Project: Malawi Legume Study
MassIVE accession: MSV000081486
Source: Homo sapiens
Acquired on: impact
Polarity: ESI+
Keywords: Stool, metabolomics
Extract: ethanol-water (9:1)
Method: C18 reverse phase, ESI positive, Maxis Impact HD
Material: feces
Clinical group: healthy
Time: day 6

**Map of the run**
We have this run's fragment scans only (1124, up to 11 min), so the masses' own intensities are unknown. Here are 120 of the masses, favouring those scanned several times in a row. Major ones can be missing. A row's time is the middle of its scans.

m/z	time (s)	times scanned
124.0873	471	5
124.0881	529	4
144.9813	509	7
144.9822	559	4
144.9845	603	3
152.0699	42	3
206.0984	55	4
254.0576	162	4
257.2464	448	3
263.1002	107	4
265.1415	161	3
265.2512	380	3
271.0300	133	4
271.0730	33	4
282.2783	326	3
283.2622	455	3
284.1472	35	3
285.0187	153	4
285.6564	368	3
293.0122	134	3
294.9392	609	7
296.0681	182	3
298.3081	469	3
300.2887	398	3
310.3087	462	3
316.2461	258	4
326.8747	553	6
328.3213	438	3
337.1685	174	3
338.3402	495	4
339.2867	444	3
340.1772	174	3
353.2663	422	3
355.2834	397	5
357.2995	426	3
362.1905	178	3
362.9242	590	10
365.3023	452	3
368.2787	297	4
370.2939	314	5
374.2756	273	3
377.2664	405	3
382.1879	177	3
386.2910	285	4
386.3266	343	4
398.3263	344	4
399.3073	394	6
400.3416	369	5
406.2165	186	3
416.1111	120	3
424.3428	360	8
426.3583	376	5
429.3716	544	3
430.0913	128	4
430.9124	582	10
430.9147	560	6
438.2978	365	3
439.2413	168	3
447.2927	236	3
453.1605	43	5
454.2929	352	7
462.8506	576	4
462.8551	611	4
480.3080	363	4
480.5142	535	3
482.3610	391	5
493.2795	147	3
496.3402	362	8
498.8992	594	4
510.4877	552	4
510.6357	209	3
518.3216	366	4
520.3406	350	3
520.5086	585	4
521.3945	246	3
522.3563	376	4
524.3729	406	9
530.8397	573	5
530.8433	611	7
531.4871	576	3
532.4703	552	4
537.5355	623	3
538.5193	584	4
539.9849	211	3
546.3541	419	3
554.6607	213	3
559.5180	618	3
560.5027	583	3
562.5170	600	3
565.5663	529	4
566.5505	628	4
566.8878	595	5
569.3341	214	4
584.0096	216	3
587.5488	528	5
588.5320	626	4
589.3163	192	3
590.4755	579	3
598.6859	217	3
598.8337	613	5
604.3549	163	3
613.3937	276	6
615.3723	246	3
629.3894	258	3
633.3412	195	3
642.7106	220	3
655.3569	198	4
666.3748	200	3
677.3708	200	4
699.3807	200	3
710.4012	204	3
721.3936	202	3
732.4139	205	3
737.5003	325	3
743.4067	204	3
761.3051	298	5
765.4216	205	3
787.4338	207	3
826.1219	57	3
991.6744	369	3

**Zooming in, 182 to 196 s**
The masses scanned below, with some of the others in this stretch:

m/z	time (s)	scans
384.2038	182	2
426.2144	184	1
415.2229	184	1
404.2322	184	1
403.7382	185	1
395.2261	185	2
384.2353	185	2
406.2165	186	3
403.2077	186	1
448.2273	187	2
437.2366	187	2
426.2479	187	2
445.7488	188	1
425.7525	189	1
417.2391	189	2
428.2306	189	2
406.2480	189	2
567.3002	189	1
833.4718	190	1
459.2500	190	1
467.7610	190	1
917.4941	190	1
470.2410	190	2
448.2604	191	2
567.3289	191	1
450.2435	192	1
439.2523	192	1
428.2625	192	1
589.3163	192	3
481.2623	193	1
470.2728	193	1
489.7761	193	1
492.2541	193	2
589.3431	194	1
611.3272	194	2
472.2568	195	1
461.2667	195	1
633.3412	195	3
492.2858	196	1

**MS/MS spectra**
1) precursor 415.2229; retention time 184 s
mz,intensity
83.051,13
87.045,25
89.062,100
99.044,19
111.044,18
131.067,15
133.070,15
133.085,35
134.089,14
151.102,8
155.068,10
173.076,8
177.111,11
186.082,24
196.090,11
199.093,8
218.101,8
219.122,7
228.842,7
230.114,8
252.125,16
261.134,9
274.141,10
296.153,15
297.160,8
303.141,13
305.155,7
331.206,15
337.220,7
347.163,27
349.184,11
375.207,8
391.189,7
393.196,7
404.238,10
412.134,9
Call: Best ion formula, uncertain: C23H31N2O5+. A better scan would help confirm this.

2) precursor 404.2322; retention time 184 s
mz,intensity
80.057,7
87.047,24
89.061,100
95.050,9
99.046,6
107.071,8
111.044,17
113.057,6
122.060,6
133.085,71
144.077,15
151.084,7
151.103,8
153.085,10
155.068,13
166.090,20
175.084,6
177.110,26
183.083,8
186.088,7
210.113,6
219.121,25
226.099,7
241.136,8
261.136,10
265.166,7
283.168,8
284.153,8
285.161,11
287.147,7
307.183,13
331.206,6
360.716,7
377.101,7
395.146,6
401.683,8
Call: Fragments with one fitting formula: 95.050 C6H7O+, 89.061 C4H9O2+. Often a marker: 89.061 (polyethylene glycol unit); isomers are possible. No formula scored well. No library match.

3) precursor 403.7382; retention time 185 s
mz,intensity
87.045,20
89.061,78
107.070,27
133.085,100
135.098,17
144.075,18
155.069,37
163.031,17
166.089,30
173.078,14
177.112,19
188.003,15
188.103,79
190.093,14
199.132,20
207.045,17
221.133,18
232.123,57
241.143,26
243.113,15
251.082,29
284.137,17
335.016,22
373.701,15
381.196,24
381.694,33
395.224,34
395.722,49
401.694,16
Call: Fragments with one fitting formula: 107.070 C4H11O3+, 87.045 C4H7O2+. No formula scored well. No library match.

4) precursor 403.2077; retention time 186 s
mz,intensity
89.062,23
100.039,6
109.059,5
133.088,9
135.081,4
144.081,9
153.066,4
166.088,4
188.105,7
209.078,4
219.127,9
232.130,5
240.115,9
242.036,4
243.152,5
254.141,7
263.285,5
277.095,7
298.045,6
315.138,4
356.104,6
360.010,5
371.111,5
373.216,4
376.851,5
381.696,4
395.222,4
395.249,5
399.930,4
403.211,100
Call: Fragments with one fitting formula: 144.081 C10H10N+, 135.081 C9H11O+, 100.039 C4H6NO2+. No formula scored well. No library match.

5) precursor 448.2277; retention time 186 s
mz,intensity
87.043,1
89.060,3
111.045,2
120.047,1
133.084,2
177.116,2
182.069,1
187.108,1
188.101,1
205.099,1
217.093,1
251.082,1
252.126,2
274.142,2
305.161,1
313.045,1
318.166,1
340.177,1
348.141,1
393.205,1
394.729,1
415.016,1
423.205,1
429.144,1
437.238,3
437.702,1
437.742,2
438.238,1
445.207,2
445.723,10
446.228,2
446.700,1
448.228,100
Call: Fragments with one fitting formula: 89.060 C4H9O2+, 87.043 C4H7O2+. Often a marker: 89.060 (polyethylene glycol unit); isomers are possible. No formula scored well. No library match.

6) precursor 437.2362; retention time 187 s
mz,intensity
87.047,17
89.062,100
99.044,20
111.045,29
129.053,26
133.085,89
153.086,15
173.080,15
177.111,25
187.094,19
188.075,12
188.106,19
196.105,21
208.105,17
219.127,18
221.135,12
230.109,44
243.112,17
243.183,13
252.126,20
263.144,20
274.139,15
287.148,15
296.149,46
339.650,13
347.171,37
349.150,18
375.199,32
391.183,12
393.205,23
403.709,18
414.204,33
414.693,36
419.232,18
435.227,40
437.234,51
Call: Best ion formula, uncertain: C18H38NaO10+.

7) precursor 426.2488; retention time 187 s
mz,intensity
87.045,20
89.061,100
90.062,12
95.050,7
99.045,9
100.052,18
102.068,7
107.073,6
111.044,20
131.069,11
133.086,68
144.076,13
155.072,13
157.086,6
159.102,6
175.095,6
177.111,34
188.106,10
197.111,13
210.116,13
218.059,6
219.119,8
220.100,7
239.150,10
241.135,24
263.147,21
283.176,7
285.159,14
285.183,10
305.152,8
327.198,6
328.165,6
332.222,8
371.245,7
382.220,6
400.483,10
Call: Fragments with one fitting formula: 99.045 C5H7O2+, 95.050 C6H7O+. No formula scored well. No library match.

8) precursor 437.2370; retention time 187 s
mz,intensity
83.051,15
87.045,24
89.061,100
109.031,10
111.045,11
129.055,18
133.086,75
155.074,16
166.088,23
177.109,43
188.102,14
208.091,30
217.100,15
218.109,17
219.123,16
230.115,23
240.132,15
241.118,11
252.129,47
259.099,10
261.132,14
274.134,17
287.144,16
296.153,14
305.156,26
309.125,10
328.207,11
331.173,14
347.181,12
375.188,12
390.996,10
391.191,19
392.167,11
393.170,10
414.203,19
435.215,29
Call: [M+Na]+ of C18H38O10; a weak lead is Nonaethylene glycol, OCCOCCOCCOCCOCCOCCOCCOCCOCCO or something close to it.

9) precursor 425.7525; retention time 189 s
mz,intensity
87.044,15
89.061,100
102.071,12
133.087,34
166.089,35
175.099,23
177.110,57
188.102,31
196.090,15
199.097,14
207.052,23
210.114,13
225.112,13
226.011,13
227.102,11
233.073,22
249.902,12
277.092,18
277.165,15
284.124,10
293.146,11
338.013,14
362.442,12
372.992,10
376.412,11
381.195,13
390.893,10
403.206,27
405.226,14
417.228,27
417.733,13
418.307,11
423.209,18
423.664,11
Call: Fragments with one fitting formula: 89.061 C4H9O2+, 87.044 C4H7O2+. Often a marker: 89.061 (polyethylene glycol unit); isomers are possible. No formula scored well. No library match.

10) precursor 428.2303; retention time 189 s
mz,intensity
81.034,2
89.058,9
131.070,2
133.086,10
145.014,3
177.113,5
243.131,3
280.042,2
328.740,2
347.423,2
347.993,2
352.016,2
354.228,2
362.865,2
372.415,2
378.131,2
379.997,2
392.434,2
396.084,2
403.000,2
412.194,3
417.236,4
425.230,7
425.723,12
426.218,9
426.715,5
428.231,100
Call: Losses from the precursor: C2H2O3 to 354.228. Fragments with one fitting formula: 145.014 C5H5O5+, 81.034 C5H5O+. No formula scored well. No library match.

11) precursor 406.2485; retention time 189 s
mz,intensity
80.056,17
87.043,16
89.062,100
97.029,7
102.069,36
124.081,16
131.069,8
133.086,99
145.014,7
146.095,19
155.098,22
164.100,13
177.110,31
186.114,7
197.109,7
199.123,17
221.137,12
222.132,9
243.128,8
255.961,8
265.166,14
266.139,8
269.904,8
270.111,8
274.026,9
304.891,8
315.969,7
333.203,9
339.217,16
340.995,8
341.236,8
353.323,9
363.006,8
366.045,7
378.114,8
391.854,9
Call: Fragments with one fitting formula: 97.029 C5H5O2+, 87.043 C4H7O2+. No formula scored well. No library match.

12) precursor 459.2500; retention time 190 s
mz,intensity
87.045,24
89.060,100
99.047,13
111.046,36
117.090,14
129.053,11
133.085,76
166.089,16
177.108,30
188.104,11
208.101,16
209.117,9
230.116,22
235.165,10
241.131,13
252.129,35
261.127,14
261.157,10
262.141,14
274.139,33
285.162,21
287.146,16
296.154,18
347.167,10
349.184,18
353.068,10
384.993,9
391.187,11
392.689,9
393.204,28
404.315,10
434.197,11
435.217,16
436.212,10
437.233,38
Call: Best ion formula, uncertain: C25H35N2O6+. A better scan would help confirm this. Confidence 0.61.
Assigned peaks: 391.187 C20H27N2O6+; 287.146 C14H23O6+; 285.162 C22H21+; 241.131 C15H17N2O+; 235.165 C10H23N2O4+; 230.116 C14H16NO2+; 209.117 C12H17O3+; 117.090 C6H13O2+; 87.045 C4H7O2+
Ranked candidates for C25H34N2O6 [M+H]+: COc1cc(CCC(=O)NCCCCCNC(=O)CCc2ccc(O)c(OC)c2)ccc1O (in silico) (5%); COc1ccc(CC(=O)NCC(C)(C)CNC(=O)Cc2ccc(OC)c(OC)c2)cc1OC (5%); none of these (90%)

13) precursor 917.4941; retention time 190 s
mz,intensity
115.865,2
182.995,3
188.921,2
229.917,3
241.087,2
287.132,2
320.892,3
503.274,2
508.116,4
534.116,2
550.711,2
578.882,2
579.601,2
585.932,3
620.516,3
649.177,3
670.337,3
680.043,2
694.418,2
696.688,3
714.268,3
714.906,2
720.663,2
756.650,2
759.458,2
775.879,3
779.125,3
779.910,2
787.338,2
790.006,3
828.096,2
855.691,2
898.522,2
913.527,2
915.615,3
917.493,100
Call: Best ion formula, uncertain: C50H69N4O12+. This ion alone may not settle the call.

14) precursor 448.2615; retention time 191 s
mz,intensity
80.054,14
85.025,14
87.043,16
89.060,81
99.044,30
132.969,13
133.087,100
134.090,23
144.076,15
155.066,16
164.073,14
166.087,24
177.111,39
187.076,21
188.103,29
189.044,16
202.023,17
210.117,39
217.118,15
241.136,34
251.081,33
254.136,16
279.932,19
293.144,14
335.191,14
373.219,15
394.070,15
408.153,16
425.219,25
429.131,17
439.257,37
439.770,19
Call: Fragments with one fitting formula: 89.060 C4H9O2+, 87.043 C4H7O2+. Often a marker: 89.060 (polyethylene glycol unit); isomers are possible. No formula scored well. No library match.

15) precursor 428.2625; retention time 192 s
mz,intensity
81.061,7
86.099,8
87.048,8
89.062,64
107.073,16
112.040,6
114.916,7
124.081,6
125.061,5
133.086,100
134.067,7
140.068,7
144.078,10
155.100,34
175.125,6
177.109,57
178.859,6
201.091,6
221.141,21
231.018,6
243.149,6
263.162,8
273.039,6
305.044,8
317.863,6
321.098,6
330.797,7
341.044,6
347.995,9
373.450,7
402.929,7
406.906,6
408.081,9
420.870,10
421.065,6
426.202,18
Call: Best ion formula, uncertain: C22H38NO7+. This spectrum alone may not be enough to confirm it. Some main peaks are unassigned, so the spectrum may be mixed.

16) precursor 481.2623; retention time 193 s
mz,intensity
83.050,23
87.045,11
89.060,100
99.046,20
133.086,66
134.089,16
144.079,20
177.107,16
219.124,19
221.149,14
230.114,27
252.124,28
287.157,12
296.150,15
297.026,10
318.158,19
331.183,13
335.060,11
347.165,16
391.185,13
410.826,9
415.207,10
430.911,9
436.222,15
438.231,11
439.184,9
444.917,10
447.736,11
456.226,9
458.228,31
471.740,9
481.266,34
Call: Fragments with one fitting formula: 89.060 C4H9O2+, 87.045 C4H7O2+, 83.050 C5H7O+. Often a marker: 89.060 (polyethylene glycol unit); isomers are possible. No formula scored well. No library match.

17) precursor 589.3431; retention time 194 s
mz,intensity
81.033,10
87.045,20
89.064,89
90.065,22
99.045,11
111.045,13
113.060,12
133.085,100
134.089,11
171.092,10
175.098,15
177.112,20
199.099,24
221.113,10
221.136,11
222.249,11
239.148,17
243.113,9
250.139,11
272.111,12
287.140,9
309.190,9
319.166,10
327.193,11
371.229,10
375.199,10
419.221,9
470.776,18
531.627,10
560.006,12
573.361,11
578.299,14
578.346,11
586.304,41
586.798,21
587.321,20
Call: Best ion formula, uncertain: C26H53O14+.

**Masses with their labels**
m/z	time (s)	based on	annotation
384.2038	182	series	probably an ethoxylated polymer, in a series 44.026 Da apart in neutral mass
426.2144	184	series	probably an ethoxylated polymer, in a series 44.026 Da apart in neutral mass
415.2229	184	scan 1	tentatively C23H31N2O5+
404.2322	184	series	probably an ethoxylated polymer, in a series 44.026 Da apart in neutral mass
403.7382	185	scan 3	unknown
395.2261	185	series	probably an ethoxylated polymer, in a series 44.026 Da apart in neutral mass
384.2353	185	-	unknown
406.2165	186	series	probably an ethoxylated polymer, in a series 44.026 Da apart in neutral mass
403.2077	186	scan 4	unknown
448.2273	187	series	probably an ethoxylated polymer, in a series 44.026 Da apart in neutral mass
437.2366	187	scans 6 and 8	tentatively Nonaethylene glycol or an isomer, C18H38O10 [M+Na]+, usually a lab contaminant
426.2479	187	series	probably an ethoxylated polymer, in a series 44.026 Da apart in neutral mass
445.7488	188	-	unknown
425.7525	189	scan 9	unknown
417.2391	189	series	probably an ethoxylated polymer, in a series 44.026 Da apart in neutral mass
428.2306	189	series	probably an ethoxylated polymer, in a series 44.026 Da apart in neutral mass
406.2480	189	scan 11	unknown
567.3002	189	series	probably an ethoxylated polymer, in a series 44.026 Da apart in neutral mass
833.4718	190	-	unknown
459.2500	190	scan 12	tentatively C25H35N2O6+
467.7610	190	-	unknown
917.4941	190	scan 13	tentatively C50H69N4O12+
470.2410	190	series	probably an ethoxylated polymer, in a series 44.026 Da apart in neutral mass
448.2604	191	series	probably an ethoxylated polymer, in a series 44.026 Da apart in neutral mass
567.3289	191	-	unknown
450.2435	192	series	probably an ethoxylated polymer, in a series 44.026 Da apart in neutral mass
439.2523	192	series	probably an ethoxylated polymer, in a series 44.026 Da apart in neutral mass
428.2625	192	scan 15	tentatively C22H38NO7+ (the spectrum may be mixed)
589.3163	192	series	probably an ethoxylated polymer, in a series 44.026 Da apart in neutral mass
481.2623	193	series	probably an ethoxylated polymer, in a series 44.026 Da apart in neutral mass
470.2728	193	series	probably an ethoxylated polymer, in a series 44.026 Da apart in neutral mass
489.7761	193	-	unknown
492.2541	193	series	probably an ethoxylated polymer, in a series 44.026 Da apart in neutral mass
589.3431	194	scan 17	tentatively C26H53O14+
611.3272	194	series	probably an ethoxylated polymer, in a series 44.026 Da apart in neutral mass
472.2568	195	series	probably an ethoxylated polymer, in a series 44.026 Da apart in neutral mass
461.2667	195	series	probably an ethoxylated polymer, in a series 44.026 Da apart in neutral mass
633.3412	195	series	probably an ethoxylated polymer, in a series 44.026 Da apart in neutral mass
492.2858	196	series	probably an ethoxylated polymer, in a series 44.026 Da apart in neutral mass